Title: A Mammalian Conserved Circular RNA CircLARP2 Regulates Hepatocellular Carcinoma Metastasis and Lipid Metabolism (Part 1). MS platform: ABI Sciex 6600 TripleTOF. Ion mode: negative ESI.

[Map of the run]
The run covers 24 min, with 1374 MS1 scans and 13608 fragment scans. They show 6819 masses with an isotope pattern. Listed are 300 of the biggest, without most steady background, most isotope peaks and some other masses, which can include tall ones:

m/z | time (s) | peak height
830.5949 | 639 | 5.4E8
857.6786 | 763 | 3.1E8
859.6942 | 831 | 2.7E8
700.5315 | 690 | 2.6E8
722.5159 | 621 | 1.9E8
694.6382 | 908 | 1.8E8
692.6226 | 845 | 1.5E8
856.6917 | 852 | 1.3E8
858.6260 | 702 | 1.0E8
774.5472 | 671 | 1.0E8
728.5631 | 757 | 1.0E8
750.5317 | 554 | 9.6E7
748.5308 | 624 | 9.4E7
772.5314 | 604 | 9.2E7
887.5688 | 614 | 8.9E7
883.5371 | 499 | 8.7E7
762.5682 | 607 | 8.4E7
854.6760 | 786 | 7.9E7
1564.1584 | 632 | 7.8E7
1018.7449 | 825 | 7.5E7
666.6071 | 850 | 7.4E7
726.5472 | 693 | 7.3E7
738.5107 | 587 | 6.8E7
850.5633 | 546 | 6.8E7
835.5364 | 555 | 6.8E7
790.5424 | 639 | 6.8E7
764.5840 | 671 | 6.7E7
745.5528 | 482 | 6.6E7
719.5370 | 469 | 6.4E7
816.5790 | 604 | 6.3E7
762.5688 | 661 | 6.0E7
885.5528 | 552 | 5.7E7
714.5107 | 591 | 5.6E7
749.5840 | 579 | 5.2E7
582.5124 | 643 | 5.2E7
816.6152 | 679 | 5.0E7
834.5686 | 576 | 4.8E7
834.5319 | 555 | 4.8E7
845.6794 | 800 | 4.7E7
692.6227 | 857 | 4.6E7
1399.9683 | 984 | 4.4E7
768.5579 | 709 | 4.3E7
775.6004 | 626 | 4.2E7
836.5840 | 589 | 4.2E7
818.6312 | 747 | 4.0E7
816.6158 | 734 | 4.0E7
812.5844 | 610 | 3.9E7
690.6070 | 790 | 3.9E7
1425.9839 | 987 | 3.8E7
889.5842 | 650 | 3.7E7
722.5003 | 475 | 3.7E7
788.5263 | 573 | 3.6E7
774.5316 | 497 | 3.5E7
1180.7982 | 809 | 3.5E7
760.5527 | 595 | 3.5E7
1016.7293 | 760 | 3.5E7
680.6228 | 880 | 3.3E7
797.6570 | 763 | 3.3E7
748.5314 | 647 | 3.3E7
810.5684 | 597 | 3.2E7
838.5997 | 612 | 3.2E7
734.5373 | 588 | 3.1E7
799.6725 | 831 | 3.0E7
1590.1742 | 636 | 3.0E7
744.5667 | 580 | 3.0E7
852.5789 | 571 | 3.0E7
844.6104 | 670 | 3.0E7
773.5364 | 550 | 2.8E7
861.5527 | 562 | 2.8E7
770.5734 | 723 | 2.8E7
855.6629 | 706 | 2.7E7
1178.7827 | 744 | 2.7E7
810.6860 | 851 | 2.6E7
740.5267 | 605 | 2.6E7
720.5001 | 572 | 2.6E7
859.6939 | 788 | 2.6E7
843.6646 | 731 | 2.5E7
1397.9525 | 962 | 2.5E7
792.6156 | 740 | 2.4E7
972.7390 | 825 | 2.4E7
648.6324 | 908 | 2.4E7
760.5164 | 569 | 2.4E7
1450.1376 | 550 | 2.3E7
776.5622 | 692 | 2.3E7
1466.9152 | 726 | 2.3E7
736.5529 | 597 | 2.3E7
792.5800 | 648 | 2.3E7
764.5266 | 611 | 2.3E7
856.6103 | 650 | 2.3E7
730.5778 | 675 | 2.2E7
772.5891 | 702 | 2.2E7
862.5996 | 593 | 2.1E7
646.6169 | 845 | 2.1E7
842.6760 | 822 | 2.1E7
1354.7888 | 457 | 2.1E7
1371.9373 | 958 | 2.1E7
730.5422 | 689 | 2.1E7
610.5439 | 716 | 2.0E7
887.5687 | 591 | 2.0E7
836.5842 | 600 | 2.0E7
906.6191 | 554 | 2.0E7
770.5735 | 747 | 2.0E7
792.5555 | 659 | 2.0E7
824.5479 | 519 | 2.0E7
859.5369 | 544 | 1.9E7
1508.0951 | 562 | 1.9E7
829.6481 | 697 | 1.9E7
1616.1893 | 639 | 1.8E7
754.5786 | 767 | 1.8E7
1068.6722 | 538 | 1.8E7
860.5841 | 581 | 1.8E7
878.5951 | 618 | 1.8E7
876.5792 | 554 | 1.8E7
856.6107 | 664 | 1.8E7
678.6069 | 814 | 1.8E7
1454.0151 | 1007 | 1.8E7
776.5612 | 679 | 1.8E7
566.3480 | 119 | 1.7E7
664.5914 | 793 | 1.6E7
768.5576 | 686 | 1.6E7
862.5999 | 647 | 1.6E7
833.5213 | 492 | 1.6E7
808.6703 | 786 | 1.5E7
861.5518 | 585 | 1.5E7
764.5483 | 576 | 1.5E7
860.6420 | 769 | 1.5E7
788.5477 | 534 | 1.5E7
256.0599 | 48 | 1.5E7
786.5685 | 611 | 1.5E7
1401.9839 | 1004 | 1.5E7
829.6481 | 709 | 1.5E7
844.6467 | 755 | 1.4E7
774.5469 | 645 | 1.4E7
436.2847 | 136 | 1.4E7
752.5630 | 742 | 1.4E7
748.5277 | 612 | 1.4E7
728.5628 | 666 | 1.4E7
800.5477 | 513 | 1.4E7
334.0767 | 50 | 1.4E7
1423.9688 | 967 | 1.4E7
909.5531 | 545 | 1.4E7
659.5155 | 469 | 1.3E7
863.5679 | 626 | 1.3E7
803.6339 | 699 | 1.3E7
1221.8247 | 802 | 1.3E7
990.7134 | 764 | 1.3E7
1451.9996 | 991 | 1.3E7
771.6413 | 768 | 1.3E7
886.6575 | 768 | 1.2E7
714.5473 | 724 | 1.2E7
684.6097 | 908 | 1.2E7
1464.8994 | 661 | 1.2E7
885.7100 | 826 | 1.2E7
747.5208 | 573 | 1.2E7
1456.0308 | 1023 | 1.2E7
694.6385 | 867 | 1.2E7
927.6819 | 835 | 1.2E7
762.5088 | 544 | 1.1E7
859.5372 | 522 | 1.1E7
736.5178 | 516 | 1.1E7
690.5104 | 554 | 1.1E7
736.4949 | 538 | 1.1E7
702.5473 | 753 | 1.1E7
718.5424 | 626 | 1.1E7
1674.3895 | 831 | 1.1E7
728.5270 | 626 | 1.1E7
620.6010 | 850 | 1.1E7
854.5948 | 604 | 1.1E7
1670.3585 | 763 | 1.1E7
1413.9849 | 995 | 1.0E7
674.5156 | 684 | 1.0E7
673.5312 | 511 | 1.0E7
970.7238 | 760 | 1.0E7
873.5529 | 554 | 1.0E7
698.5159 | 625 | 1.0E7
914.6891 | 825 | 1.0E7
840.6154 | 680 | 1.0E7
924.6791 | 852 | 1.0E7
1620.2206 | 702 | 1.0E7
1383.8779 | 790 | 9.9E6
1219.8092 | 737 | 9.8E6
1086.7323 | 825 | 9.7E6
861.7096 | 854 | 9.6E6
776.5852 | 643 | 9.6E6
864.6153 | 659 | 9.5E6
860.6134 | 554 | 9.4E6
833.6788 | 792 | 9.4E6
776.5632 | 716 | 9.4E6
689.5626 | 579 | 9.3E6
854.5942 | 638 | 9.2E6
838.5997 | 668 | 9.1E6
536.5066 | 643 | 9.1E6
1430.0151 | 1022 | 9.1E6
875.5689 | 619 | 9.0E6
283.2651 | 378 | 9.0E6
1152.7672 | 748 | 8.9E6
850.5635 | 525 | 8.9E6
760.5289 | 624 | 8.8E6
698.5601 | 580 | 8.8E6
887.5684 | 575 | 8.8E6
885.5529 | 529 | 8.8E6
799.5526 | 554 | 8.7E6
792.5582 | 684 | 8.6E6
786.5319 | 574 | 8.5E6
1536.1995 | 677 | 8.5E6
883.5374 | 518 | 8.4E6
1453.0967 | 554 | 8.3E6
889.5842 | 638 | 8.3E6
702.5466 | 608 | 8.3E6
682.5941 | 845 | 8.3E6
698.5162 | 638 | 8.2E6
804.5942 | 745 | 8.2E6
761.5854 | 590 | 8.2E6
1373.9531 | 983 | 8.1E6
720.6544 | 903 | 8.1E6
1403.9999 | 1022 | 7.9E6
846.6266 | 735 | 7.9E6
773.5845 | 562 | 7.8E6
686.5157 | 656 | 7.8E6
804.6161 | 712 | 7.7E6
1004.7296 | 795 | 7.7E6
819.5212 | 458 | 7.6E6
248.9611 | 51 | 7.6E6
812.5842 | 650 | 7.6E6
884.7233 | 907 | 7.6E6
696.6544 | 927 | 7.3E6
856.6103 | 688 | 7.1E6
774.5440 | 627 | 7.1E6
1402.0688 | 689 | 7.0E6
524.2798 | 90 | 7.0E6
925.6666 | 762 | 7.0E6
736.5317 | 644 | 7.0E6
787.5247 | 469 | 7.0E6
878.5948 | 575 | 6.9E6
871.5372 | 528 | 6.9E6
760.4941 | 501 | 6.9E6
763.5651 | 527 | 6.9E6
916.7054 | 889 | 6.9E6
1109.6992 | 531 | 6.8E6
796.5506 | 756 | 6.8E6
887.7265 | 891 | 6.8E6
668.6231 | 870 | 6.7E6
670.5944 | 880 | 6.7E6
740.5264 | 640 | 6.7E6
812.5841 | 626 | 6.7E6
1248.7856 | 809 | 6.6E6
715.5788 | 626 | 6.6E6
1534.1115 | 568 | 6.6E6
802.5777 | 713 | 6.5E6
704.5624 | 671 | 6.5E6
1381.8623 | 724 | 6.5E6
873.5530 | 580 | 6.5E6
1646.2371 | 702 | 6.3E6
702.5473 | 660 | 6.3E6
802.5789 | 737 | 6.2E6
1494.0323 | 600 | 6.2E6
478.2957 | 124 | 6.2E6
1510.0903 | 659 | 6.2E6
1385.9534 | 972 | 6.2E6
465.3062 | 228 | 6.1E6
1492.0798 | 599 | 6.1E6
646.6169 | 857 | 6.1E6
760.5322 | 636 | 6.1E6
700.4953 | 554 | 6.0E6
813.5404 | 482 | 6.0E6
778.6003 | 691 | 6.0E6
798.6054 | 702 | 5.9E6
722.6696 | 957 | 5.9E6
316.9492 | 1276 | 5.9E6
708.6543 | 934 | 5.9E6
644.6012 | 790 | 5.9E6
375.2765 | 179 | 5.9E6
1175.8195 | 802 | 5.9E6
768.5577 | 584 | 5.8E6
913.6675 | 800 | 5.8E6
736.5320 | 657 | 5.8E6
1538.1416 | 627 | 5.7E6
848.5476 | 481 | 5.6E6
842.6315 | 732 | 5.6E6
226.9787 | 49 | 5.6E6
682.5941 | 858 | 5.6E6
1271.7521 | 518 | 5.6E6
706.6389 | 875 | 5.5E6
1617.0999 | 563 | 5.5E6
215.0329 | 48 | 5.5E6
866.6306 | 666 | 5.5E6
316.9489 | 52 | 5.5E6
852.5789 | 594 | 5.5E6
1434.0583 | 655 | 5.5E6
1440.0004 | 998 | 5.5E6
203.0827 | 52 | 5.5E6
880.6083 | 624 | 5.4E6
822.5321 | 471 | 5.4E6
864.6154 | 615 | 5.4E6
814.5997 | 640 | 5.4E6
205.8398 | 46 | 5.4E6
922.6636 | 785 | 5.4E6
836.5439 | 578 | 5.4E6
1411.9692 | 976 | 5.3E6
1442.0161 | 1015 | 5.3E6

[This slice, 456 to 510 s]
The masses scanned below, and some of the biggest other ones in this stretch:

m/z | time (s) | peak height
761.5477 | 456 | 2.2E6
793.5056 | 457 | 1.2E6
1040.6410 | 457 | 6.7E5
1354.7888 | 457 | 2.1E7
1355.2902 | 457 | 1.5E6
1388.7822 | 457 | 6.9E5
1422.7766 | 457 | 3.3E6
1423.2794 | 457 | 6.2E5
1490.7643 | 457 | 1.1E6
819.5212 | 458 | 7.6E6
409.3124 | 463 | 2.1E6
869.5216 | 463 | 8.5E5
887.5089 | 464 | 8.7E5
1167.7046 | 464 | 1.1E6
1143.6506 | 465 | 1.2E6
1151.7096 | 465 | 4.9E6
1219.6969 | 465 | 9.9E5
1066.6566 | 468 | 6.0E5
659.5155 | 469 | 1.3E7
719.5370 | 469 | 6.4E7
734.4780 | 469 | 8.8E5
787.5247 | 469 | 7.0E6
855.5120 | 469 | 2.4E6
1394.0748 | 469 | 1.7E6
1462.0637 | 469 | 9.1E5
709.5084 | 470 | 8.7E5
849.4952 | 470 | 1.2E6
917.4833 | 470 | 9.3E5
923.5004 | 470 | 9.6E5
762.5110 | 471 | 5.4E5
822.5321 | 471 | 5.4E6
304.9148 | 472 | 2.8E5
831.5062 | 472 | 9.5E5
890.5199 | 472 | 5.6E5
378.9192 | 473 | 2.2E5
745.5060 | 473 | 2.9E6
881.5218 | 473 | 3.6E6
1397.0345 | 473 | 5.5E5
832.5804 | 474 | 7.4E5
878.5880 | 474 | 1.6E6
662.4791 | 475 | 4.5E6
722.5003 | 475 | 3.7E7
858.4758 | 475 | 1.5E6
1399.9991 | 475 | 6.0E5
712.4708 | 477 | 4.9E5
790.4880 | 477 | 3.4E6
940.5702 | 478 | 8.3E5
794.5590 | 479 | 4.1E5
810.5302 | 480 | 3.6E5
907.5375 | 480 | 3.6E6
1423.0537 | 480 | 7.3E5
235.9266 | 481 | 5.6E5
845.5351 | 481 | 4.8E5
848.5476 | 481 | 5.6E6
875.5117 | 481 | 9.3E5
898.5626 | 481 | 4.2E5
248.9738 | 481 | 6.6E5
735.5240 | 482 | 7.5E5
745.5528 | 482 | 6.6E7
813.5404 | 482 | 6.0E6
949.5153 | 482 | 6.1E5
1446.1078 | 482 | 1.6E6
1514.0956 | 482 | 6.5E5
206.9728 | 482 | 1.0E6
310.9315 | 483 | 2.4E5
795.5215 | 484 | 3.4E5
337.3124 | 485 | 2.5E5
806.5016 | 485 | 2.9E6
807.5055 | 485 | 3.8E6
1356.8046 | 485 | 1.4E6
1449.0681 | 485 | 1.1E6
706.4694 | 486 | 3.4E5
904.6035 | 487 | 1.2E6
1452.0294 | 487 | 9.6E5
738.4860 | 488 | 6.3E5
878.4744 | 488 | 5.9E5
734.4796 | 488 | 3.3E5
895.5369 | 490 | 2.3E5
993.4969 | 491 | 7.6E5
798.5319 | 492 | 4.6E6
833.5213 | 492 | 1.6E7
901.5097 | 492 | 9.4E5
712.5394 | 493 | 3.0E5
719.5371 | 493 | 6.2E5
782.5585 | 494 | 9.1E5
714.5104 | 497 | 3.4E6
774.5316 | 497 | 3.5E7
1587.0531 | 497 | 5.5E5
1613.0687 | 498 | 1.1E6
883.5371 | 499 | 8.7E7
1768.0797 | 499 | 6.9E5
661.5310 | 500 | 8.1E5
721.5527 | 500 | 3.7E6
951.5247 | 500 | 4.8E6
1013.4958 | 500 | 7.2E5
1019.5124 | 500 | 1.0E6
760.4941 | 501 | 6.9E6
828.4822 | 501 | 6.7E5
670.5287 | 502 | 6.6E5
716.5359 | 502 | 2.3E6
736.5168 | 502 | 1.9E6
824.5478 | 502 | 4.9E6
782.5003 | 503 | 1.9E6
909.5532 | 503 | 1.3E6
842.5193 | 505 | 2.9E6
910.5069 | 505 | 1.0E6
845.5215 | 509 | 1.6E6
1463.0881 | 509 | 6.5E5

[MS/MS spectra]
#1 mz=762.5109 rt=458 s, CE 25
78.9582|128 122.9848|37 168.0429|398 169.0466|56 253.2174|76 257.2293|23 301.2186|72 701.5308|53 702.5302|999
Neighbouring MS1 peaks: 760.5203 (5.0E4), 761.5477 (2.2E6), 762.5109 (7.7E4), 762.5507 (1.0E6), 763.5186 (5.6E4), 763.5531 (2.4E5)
Composition C43H73NO8P-; not identified further. The spectrum may be mixed.

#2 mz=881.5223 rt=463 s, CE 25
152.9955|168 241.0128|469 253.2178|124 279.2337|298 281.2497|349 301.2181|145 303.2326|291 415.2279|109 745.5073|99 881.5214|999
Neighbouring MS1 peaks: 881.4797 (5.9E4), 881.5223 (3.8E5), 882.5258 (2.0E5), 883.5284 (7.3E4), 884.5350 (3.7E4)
PI 38:6, C47H79O13P, [M-H]-; phosphatidylinositol by its class-specific fragments.
Peak formulas, by exact mass: 152.9955 C3H6O5P-; 241.0128 C6H10O8P-; 253.2178 C16H29O2-; 279.2337 C18H31O2-; 281.2497 C18H33O2-; 301.2181 C20H29O2-; 881.5214 precursor

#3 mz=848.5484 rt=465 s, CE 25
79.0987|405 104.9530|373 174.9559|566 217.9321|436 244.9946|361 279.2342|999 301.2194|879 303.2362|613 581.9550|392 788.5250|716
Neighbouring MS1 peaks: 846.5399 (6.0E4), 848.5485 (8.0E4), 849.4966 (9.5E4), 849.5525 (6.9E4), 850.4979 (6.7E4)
The fragments point to phosphatidylcholine: PC 18:2_20:5, C46H78NO8P, [M+HCOO]-.
Peak formulas, by exact mass: 279.2342 C18H31O2-; 788.5250 C45H75NO8P- (C2H4O2 lost)

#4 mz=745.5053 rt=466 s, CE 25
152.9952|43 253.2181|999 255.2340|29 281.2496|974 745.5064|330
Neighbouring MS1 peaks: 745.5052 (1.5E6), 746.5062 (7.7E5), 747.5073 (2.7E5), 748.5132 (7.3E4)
Level 3: PG 16:1_18:1 | C40H75O10P | [M-H]-.
Peak formulas, by exact mass: 253.2181 C16H29O2-; 281.2496 C18H33O2-; 745.5064 precursor

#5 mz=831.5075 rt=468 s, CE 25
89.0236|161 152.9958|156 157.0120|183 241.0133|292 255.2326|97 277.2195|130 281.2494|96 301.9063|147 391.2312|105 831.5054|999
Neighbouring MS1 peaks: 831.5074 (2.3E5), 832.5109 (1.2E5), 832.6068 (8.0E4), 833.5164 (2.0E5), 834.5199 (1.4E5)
Level 3: PI 34:3 | C43H77O13P | [M-H]-.
Peak formulas, by exact mass: 152.9958 C3H6O5P-; 241.0133 C6H10O8P-; 281.2494 C18H33O2-; 831.5054 precursor

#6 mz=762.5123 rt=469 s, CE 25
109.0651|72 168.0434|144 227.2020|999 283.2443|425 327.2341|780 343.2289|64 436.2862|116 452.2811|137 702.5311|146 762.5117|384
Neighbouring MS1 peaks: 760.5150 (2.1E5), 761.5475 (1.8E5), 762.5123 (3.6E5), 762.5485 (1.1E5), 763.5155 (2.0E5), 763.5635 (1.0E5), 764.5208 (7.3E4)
C43H73NO8P-; most likely C43H74NO8P as [M-H]-. No structure assigned. Class: Glycerophospholipids.
Peak formulas, by exact mass: 168.0434 C4H11NO4P-; 227.2020 C14H27O2-; 283.2443 C21H31-; 327.2341 C22H31O2-; 343.2289 C22H31O3-; 436.2862 C28H38NO3-; 452.2811 C28H38NO4-; 762.5117 precursor
Chance of each structure for C43H74NO8P [M-H]-: CCC=CCC=CCC=CCC=CCC=CCC=CCCC(=O)OC(COC(=O)CCCCCCCCCCCCC)COP(=O)(O)OCCN(C)C (17%); CCC=CCC=CCC=CCC=CCC=CCC=CCCC(=O)OCC(COP(=O)(O)OCCN(C)C)OC(=O)CCCCCCCCCCCCC (15%); not listed (68%)

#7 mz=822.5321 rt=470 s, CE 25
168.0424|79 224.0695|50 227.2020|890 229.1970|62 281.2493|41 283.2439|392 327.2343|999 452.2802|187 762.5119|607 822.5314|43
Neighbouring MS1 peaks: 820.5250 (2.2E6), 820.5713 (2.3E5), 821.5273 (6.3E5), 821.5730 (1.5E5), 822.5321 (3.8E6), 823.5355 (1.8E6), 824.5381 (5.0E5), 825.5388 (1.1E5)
Lipid: PC 14:0_22:6 (C44H76NO8P, [M+HCOO]-). Chain lengths come from the fragments; sn-positions and double-bond positions are open.
Peak formulas, by exact mass: 224.0695 C7H15NO5P-; 227.2020 C14H27O2-; 229.1970 C17H25-; 281.2493 C18H33O2-; 283.2439 C21H31-; 327.2343 C22H31O2-; 452.2802 C21H43NO7P-; 762.5119 C43H73NO8P- (C2H4O2 lost); 822.5314 precursor

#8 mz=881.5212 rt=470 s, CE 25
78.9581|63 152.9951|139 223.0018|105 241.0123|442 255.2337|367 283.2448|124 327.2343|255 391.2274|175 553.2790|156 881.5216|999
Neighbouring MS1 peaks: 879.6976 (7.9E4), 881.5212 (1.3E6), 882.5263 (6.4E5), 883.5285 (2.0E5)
PI 16:0_22:6, C47H79O13P, [M-H]-; phosphatidylinositol by its class-specific fragments.
Peak formulas, by exact mass: 223.0018 C6H8O7P-; 241.0123 C6H10O8P-; 255.2337 C16H31O2-; 283.2448 C21H31-; 327.2343 C22H31O2-; 391.2274 C19H36O6P-; 553.2790 C25H46O11P-; 881.5216 precursor

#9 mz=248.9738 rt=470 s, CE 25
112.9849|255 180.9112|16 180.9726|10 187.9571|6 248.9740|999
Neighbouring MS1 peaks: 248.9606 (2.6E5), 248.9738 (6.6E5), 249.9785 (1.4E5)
Reads as inorganic or metal-containing ion. A better scan would help confirm this.

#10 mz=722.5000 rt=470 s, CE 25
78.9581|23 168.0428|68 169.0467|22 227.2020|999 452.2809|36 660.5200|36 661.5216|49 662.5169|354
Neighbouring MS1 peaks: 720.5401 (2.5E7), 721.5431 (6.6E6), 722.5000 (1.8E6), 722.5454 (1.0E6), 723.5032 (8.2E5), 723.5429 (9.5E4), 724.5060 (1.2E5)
Composition C37H73NO10P-; not identified further. Class: Glycerophospholipids.
Peak formulas, by exact mass: 168.0428 C4H11NO4P-; 227.2020 C14H27O2-

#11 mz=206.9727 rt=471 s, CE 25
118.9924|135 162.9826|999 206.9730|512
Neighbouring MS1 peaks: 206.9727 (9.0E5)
Reads as inorganic or metal-containing ion.

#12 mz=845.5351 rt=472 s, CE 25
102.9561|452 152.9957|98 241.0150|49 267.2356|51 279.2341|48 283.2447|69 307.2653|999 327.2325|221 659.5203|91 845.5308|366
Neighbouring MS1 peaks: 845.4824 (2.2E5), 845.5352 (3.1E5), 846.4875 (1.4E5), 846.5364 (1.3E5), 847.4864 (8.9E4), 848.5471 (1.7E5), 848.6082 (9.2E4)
Fragments are those of a phosphatidylglycerol (or its isomer BMP). Mass fits PG 20:2_22:6, C48H79O10P, as [M-H]-.
Peak formulas, by exact mass: 152.9957 C3H6O5P-; 279.2341 C18H31O2-; 283.2447 C21H31-; 307.2653 C20H35O2-; 327.2325 C15H36O5P-; 659.5203 C41H72O4P-; 845.5308 precursor

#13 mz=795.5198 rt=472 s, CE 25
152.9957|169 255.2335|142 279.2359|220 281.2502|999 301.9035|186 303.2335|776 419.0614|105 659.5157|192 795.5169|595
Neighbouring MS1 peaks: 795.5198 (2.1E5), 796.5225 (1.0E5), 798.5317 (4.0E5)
Lipid: PG 18:1_20:4 (C44H77O10P, [M-H]-).
Peak formulas, by exact mass: 152.9957 C3H6O5P-; 255.2335 C16H31O2-; 281.2502 C18H33O2-; 303.2335 C20H31O2-; 795.5169 precursor

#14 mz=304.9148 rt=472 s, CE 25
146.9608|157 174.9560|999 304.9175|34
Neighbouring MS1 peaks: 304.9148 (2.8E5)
Reads as inorganic or metal-containing ion.

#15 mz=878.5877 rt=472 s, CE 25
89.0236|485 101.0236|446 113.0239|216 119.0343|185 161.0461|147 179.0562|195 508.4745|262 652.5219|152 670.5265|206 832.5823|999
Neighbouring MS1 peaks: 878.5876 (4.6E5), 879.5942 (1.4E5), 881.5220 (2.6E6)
Composition C45H84NO15-; not identified further. Class: Sphingolipids.
Peak formulas, by exact mass: 113.0239 C5H5O3-; 161.0461 C6H9O5-; 179.0562 C6H11O6-; 508.4745 C32H62NO3-; 670.5265 C38H72NO8-; 832.5823 C44H82NO13- (CH2O2 lost)

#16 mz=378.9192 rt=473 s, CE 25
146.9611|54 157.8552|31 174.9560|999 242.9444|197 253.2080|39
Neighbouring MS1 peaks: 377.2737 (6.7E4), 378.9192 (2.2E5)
Reads as inorganic or metal-containing ion.

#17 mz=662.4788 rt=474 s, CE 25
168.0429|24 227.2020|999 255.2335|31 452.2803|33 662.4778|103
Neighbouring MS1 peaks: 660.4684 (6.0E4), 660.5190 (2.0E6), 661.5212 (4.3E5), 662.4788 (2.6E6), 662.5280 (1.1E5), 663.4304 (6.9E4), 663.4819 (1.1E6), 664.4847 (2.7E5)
Composition C35H69NO8P-; not identified further. Class: Glycerophospholipids.
Peak formulas, by exact mass: 227.2020 C14H27O2-; 662.4778 precursor

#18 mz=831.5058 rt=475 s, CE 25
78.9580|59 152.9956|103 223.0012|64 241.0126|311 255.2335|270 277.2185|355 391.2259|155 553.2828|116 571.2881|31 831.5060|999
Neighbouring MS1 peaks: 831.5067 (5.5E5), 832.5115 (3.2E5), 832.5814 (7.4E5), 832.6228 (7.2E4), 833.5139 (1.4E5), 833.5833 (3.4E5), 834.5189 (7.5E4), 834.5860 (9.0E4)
Fragments are those of a phosphatidylinositol. Mass fits PI 16:0_18:3, C43H77O13P, as [M-H]-.
Peak formulas, by exact mass: 152.9956 C3H6O5P-; 223.0012 C6H8O7P-; 241.0126 C6H10O8P-; 255.2335 C16H31O2-; 277.2185 C18H29O2-; 391.2259 C19H36O6P-; 831.5060 precursor

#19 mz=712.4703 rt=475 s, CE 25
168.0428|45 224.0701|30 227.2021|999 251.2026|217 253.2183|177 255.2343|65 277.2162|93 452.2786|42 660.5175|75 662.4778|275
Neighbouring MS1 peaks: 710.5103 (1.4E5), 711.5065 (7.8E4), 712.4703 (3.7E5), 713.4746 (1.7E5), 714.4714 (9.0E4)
Comes out with scan 10, and together they fit one molecule, C36H72NO8P, as [M+HCOO]- there and [M+Cl]- here. Lipid PC 28:0 (C36H72NO8P, [M+Cl]-); chains and positions are not fixed.
Peak formulas, by exact mass: 168.0428 C4H11NO4P-; 227.2021 C14H27O2-; 251.2026 C16H27O2-; 253.2183 C16H29O2-; 255.2343 C16H31O2-

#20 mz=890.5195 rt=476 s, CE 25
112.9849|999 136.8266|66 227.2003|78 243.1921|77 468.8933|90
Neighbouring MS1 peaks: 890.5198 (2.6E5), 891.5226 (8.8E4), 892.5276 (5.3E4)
Appears at about the same time as scan 7, and together they fit one molecule, C44H76NO8P, as [M+HCOO]- there and [M+HCOO+HCOONa]- here. The ion is then C46H78NNaO12P-.

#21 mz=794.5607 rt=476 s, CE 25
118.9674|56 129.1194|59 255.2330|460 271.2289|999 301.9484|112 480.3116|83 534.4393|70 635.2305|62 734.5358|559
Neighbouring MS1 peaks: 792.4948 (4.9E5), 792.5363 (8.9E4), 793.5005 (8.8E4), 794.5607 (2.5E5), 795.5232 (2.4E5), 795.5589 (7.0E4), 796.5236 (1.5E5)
Ion formula probably C41H81NO11P-.
Peak formulas, by exact mass: 255.2330 C16H31O2-; 271.2289 C16H31O3-; 480.3116 C23H47NO7P-; 534.4393 C29H60NO7-; 734.5358 C39H77NO9P- (C2H4O2 lost)

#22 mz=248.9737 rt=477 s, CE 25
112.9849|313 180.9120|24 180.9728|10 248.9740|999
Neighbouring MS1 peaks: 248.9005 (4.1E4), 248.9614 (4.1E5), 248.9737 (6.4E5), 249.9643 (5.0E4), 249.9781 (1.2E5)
Reads as inorganic or metal-containing ion. A better scan would help confirm this.

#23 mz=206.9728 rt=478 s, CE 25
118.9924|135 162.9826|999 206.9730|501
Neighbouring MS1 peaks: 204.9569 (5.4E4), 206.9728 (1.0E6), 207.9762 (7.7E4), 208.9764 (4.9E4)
Reads as inorganic or metal-containing ion.

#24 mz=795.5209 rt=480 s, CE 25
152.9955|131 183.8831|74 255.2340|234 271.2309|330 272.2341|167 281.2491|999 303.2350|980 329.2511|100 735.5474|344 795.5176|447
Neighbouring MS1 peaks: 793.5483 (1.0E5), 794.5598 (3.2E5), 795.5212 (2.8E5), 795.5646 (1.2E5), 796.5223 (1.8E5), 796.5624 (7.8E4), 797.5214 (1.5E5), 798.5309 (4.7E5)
Level 3: PG 18:1_20:4 | C44H77O10P | [M-H]-.
Peak formulas, by exact mass: 152.9955 C3H6O5P-; 255.2340 C16H31O2-; 281.2491 C18H33O2-; 795.5176 precursor

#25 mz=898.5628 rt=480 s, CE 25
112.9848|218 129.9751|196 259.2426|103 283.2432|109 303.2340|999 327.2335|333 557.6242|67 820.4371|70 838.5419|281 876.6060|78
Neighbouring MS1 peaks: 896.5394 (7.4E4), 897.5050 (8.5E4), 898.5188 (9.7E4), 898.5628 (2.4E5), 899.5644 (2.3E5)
PC 20:4_22:6, C50H80NO8P, [M+HCOO]-; phosphatidylcholine by its class-specific fragments.
Peak formulas, by exact mass: 283.2432 C21H31-; 303.2340 C20H31O2-; 327.2335 C22H31O2-; 838.5419 C49H77NO8P- (C2H4O2 lost)

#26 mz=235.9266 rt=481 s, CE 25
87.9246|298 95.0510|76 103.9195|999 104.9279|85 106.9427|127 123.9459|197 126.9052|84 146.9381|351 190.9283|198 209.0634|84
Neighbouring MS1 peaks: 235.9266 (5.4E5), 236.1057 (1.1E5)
Reads as inorganic or metal-containing ion.

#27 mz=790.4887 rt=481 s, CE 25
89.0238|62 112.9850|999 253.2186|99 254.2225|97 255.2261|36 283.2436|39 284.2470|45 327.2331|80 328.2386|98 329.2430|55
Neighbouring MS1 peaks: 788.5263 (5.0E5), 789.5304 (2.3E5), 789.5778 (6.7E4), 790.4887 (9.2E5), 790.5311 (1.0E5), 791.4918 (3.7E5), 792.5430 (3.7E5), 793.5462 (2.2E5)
Comes out with scan 19, and together they fit one molecule, C36H72NO8P, as [M+Cl]- there and [M+CF3COO]- here. Without that clue: Composition C38H74NNaO12P-; not identified further. This ion alone may not settle the call.

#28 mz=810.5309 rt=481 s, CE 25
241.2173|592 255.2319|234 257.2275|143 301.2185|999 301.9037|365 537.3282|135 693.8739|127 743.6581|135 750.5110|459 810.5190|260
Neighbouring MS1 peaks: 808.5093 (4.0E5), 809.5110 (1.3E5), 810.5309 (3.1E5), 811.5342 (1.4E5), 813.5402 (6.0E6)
The fragments point to phosphatidylcholine: PC 15:0_20:5, C43H76NO8P, [M+HCOO]-.
Peak formulas, by exact mass: 241.2173 C15H29O2-; 257.2275 C19H29-; 301.2185 C20H29O2-; 750.5110 C42H73NO8P- (C2H4O2 lost)

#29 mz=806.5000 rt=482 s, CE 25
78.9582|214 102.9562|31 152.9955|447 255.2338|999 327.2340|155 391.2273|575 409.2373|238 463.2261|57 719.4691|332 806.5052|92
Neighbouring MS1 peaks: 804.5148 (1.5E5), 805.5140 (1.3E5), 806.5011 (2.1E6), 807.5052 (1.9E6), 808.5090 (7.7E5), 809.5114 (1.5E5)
Fragments are those of a phosphatidylserine. Mass fits PS 16:0_22:6, C44H74NO10P, as [M-H]-.
Peak formulas, by exact mass: 152.9955 C3H6O5P-; 255.2338 C16H31O2-; 327.2340 C22H31O2-; 391.2273 C19H36O6P-; 409.2373 C19H38O7P-; 463.2261 C25H36O6P-; 719.4691 C41H68O8P- (C3H5NO2 lost); 806.5052 precursor

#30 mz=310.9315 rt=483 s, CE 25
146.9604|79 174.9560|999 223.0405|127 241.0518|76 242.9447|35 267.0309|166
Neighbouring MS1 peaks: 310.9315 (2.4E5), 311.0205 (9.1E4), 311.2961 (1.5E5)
Reads as inorganic or metal-containing ion.

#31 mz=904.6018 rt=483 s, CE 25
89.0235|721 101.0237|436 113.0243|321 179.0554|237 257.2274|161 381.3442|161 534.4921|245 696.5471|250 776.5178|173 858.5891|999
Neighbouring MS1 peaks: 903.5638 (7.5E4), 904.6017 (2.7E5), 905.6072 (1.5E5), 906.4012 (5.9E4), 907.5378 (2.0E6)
Composition C47H86NO15-; not identified further.

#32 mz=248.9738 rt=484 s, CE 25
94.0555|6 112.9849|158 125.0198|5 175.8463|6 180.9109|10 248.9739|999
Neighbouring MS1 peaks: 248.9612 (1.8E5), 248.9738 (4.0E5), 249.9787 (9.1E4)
Reads as inorganic or metal-containing ion. A better scan would help confirm this.

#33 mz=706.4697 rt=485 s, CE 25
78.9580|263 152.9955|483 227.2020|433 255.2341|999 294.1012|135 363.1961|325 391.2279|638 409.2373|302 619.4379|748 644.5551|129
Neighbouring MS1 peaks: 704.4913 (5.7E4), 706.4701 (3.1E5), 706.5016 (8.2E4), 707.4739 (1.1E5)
Fragments are those of a phosphatidylserine. Mass fits PS 14:0_16:0, C36H70NO10P, as [M-H]-.
Peak formulas, by exact mass: 152.9955 C3H6O5P-; 227.2020 C14H27O2-; 255.2341 C16H31O2-; 363.1961 C17H32O6P-; 409.2373 C19H38O7P-; 619.4379 C33H64O8P- (C3H5NO2 lost)

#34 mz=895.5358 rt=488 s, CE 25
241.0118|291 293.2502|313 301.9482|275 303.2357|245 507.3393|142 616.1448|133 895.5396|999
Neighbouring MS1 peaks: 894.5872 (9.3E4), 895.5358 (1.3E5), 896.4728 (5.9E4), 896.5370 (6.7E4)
Lipid PI 39:6 (C48H81O13P, [M-H]-); chains and positions are not fixed. A better scan would help confirm this.
Peak formulas, by exact mass: 241.0118 C6H10O8P-; 293.2502 C19H33O2-; 895.5396 precursor

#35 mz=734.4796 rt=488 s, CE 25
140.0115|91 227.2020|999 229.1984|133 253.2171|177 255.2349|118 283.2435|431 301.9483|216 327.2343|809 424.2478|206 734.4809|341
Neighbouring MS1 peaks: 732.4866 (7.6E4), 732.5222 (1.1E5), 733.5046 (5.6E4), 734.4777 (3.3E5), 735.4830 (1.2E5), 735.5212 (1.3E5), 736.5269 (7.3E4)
phosphatidylethanolamine; PE 14:0_22:6; C41H70NO8P; [M-H]-. Double-bond positions are not determined.
Peak formulas, by exact mass: 140.0115 C2H7NO4P-; 227.2020 C14H27O2-; 283.2435 C21H31-; 327.2343 C22H31O2-; 424.2478 C19H39NO7P-; 734.4809 precursor

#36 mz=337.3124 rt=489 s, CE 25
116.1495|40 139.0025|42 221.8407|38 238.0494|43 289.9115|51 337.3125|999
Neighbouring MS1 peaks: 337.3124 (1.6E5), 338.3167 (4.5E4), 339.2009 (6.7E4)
Ion formula probably C22H41O2-. Possibly formed in the source.

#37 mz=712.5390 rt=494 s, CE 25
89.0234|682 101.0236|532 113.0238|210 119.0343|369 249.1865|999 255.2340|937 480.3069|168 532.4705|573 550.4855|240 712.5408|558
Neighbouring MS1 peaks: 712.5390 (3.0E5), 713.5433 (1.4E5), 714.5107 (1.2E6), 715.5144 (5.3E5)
C40H74NO9-; most likely C40H75NO9 as [M-H]-. No structure assigned. Class: Sphingolipids.
Peak formulas, by exact mass: 113.0238 C5H5O3-; 249.1865 C16H25O2-; 255.2340 C16H31O2-; 550.4855 C34H64NO4-; 712.5408 precursor

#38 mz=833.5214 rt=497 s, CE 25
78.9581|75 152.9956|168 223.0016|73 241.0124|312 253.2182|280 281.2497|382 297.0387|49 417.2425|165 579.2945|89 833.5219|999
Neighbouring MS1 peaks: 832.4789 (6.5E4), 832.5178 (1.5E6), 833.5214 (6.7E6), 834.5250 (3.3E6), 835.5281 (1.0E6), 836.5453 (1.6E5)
phosphatidylinositol; PI 16:1_18:1; C43H79O13P; [M-H]-. Chain lengths come from the fragments; sn-positions and double-bond positions are open.
Peak formulas, by exact mass: 152.9956 C3H6O5P-; 223.0016 C6H8O7P-; 241.0124 C6H10O8P-; 253.2182 C16H29O2-; 281.2497 C18H33O2-; 297.0387 C9H14O9P-; 417.2425 C21H38O6P-; 579.2945 C27H48O11P-; 833.5219 precursor

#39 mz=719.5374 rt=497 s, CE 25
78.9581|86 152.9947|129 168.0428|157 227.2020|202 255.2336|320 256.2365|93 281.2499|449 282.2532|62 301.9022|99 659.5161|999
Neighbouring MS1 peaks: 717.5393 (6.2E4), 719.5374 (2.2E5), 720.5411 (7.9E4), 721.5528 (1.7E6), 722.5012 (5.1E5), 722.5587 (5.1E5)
[M+HCOO]- of SM 32:1;O2, C37H75N2O6P (rule-based lipid annotation).
Peak formulas, by exact mass: 168.0428 C4H11NO4P-; 227.2020 C14H27O2-; 255.2336 C16H31O2-; 281.2499 C18H33O2-; 659.5161 C36H72N2O6P- (C2H4O2 lost)

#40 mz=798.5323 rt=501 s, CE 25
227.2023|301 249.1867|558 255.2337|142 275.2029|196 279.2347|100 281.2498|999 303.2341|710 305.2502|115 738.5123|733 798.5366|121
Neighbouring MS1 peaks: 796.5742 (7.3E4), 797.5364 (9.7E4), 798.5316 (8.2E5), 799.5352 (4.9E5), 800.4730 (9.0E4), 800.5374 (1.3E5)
Fragments are those of a phosphatidylcholine. Mass fits PC 34:4, C42H76NO8P, as [M+HCOO]-.
Peak formulas, by exact mass: 227.2023 C14H27O2-; 249.1867 C16H25O2-; 255.2337 C16H31O2-; 275.2029 C18H27O2-; 279.2347 C18H31O2-; 281.2498 C18H33O2-; 303.2341 C20H31O2-; 305.2502 C20H33O2-; 738.5123 C41H73NO8P- (C2H4O2 lost); 798.5366 precursor

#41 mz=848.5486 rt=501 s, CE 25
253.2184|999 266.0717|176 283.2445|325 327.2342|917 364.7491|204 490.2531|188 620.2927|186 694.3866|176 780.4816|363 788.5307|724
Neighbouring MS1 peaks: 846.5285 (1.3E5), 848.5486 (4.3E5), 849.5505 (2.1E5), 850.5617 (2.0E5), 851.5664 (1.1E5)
Fragments are those of a phosphatidylcholine. Mass fits PC 16:1_22:6, C46H78NO8P, as [M+HCOO]-.
Peak formulas, by exact mass: 253.2184 C16H29O2-; 266.0717 C13H15O4P-•; 283.2445 C21H31-; 327.2342 C22H31O2-; 694.3866 C37H59O10P-•

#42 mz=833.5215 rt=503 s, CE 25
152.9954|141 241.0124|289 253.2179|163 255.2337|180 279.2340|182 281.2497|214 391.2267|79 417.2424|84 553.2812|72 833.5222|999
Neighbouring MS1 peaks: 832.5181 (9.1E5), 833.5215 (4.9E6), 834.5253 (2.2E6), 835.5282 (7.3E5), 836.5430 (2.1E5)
Fragments are those of a phosphatidylinositol. Mass fits PI 34:2, C43H79O13P, as [M-H]-.
Peak formulas, by exact mass: 152.9954 C3H6O5P-; 241.0124 C6H10O8P-; 253.2179 C16H29O2-; 255.2337 C16H31O2-; 279.2340 C18H31O2-; 281.2497 C18H33O2-; 391.2267 C19H36O6P-; 417.2424 C21H38O6P-; 553.2812 C25H46O11P-; 833.5222 precursor

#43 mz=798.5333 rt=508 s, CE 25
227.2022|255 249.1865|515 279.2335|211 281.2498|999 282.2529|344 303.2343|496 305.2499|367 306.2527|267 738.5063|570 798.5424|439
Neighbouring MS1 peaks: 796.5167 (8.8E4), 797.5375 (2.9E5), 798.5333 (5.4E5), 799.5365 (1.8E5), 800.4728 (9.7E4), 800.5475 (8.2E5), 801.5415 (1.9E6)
Fragments are those of a phosphatidylcholine. Mass fits PC 34:4, C42H76NO8P, as [M+HCOO]-. Sum composition; the individual chains are not resolved.
Peak formulas, by exact mass: 227.2022 C14H27O2-; 249.1865 C16H25O2-; 279.2335 C18H31O2-; 281.2498 C18H33O2-; 303.2343 C20H31O2-; 305.2499 C20H33O2-

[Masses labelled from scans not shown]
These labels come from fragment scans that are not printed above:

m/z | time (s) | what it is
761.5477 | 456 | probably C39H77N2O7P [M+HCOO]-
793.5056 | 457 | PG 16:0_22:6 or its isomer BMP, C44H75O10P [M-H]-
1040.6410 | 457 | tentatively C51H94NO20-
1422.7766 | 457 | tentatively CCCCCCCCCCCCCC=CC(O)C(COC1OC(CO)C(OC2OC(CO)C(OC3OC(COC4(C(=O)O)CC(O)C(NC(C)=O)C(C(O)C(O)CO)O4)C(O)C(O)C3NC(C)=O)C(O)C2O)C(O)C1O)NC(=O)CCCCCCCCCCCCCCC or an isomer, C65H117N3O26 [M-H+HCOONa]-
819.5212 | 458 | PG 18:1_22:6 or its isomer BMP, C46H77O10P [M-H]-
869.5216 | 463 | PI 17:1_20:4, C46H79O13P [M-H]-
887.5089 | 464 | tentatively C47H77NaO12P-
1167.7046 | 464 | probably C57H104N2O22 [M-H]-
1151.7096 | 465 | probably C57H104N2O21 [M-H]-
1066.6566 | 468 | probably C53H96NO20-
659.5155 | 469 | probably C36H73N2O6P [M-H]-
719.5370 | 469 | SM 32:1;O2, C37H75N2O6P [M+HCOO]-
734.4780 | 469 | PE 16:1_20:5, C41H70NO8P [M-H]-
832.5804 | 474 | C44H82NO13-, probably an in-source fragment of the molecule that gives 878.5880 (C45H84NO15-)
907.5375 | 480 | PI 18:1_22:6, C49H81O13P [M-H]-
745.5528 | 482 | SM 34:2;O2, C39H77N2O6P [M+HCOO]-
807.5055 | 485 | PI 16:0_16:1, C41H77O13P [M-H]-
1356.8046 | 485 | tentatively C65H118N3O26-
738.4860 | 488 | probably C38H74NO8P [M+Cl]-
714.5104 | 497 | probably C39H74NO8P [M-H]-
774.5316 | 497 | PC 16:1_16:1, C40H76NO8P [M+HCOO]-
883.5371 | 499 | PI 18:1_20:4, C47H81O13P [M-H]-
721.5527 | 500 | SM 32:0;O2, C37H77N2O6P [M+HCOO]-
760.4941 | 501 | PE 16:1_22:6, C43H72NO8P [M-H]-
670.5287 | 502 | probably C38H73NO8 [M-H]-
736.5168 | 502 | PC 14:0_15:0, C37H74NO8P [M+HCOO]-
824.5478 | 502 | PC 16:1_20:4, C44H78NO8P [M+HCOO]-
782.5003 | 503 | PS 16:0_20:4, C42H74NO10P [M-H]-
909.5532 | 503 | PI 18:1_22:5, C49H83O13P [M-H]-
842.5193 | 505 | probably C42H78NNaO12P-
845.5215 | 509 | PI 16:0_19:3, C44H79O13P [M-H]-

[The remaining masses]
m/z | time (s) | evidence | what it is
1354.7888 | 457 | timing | probably [M-H]- of the molecule that gives 1422.7766 (C65H117N3O26)
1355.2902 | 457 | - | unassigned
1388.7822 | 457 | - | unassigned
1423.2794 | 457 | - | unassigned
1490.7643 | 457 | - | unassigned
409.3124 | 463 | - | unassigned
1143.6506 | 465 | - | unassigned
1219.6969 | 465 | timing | probably [M-H+HCOONa]- of the molecule that gives 1151.7096 (C57H104N2O21)
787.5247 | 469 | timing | probably [M+HCOO+HCOONa]- of the molecule that gives 719.5370 (SM 32:1;O2)
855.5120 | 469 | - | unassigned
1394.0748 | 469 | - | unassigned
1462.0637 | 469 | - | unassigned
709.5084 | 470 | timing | probably [M+Cl]- of the molecule that gives 719.5370 (SM 32:1;O2)
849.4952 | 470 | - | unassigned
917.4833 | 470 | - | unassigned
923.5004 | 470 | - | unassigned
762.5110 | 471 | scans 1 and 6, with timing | C43H73NO8P-, probably an in-source fragment of the molecule that gives 822.5321 (PC 14:0_22:6)
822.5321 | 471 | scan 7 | PC 14:0_22:6, C44H76NO8P [M+HCOO]-
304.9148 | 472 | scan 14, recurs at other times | probably an inorganic or metal-containing ion (perhaps background, or a peak's tail)
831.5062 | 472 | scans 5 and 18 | PI 34:3, C43H77O13P [M-H]-
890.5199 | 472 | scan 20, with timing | probably [M+HCOO+HCOONa]- of the molecule that gives 822.5321 (PC 14:0_22:6)
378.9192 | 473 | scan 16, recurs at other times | probably an inorganic or metal-containing ion (perhaps background, or a peak's tail)
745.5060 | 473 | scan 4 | PG 16:1_18:1 or its isomer BMP, C40H75O10P [M-H]-
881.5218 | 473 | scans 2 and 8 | PI 38:6, C47H79O13P [M-H]-
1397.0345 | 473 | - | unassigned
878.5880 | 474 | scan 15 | C45H84NO15-
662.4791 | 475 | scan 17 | C35H69NO8P-
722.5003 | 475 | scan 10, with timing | probably [M+HCOO]- of the molecule that gives 712.4708 (PC 28:0)
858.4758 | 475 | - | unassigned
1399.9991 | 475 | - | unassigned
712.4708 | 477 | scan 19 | PC 28:0, C36H72NO8P [M+Cl]-
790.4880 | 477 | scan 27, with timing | probably C38H74NNaO12P-, though it may just be [M+CF3COO]- of the molecule that gives 712.4708 (PC 28:0)
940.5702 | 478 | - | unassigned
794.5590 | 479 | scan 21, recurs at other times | tentatively C41H81NO11P- (perhaps background, or a peak's tail)
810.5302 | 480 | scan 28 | PC 15:0_20:5, C43H76NO8P [M+HCOO]-
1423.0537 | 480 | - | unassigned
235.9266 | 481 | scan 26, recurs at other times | probably an inorganic or metal-containing ion (perhaps background, or a peak's tail)
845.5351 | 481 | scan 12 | PG 20:2_22:6 or its isomer BMP, C48H79O10P [M-H]-
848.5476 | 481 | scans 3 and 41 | PC 18:2_20:5, C46H78NO8P [M+HCOO]-
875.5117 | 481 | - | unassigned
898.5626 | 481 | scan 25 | PC 20:4_22:6, C50H80NO8P [M+HCOO]-
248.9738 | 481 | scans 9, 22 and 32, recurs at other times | probably an inorganic or metal-containing ion (perhaps background, or a peak's tail)
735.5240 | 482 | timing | probably [M+Cl]- of the molecule that gives 745.5528 (SM 34:2;O2)
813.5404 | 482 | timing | probably [M+HCOO+HCOONa]- of the molecule that gives 745.5528 (SM 34:2;O2)
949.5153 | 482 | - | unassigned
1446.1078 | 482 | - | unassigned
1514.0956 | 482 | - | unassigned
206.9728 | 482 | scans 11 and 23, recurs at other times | probably an inorganic or metal-containing ion (perhaps background, or a peak's tail)
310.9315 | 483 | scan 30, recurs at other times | probably an inorganic or metal-containing ion (perhaps background, or a peak's tail)
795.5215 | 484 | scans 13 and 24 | PG 18:1_20:4 or its isomer BMP, C44H77O10P [M-H]-
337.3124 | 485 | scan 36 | tentatively C22H41O2-
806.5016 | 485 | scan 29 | PS 16:0_22:6, C44H74NO10P [M-H]-
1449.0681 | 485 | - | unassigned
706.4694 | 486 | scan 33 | PS 14:0_16:0, C36H70NO10P [M-H]-
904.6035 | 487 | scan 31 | probably C47H86NO15-
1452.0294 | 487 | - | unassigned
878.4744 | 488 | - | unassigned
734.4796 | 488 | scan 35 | PE 14:0_22:6, C41H70NO8P [M-H]-
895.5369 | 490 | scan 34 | likely PI 39:6, C48H81O13P [M-H]-
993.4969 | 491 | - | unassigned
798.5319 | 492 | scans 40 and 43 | PC 34:4, C42H76NO8P [M+HCOO]-
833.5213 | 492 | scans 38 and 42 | PI 16:1_18:1, C43H79O13P [M-H]-
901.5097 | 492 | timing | probably [M-H+HCOONa]- of the molecule that gives 833.5213 (PI 16:1_18:1)
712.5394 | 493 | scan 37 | probably C40H75NO9 [M-H]-
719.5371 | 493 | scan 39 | SM 32:1;O2, C37H75N2O6P [M+HCOO]-
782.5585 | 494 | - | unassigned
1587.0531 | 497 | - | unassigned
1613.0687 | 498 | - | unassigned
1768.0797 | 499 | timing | probably [2M-H]- of the molecule that gives 883.5371 (PI 18:1_20:4)
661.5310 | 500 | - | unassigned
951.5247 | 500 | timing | probably [M-H+HCOONa]- of the molecule that gives 883.5371 (PI 18:1_20:4)
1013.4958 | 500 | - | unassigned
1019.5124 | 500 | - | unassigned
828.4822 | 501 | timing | probably [M-H+HCOONa]- of the molecule that gives 760.4941 (PE 16:1_22:6)
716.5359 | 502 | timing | probably [M+HCOO]- of the molecule that gives 670.5287 (C38H73NO8)
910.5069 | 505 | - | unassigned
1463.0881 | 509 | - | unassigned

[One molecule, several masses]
- At 457 s, 2 masses probably come from one molecule, tentatively CCCCCCCCCCCCCC=CC(O)C(COC1OC(CO)C(OC2OC(CO)C(OC3OC(COC4(C(=O)O)CC(O)C(NC(C)=O)C(C(O)C(O)CO)O4)C(O)C(O)C3NC(C)=O)C(O)C2O)C(O)C1O)NC(=O)CCCCCCCCCCCCCCC or an isomer (C65H117N3O26): 1422.7766 [M-H+HCOONa]- and 1354.7888 [M-H]-.
- At 465 s, 2 masses probably come from one molecule, C57H104N2O21: 1151.7096 [M-H]- and 1219.6969 [M-H+HCOONa]-.
- At 469 s, 3 masses probably come from one molecule, SM 32:1;O2 (C37H75N2O6P): 719.5370 [M+HCOO]-, 709.5084 [M+Cl]- and 787.5247 [M+HCOO+HCOONa]-.
- At 471 s, 3 masses probably come from one molecule, PC 14:0_22:6 (C44H76NO8P): 822.5321 [M+HCOO]-, 890.5199 [M+HCOO+HCOONa]- and 762.5110 fragment.
- At 477 s, 2 masses probably come from one molecule, PC 28:0 (C36H72NO8P): 712.4708 [M+Cl]- and 722.5003 [M+HCOO]-.
- At 482 s, 3 masses probably come from one molecule, SM 34:2;O2 (C39H77N2O6P): 745.5528 [M+HCOO]-, 735.5240 [M+Cl]- and 813.5404 [M+HCOO+HCOONa]-.
- At 492 s, 2 masses probably come from one molecule, PI 16:1_18:1 (C43H79O13P): 833.5213 [M-H]- and 901.5097 [M-H+HCOONa]-.
- At 499 s, 3 masses probably come from one molecule, PI 18:1_20:4 (C47H81O13P): 883.5371 [M-H]-, 951.5247 [M-H+HCOONa]- and 1768.0797 [2M-H]-.
- At 501 s, 2 masses probably come from one molecule, PE 16:1_22:6 (C43H72NO8P): 760.4941 [M-H]- and 828.4822 [M-H+HCOONa]-.
- At 502 s, 2 masses probably come from one molecule, C38H73NO8: 670.5287 [M-H]- and 716.5359 [M+HCOO]-.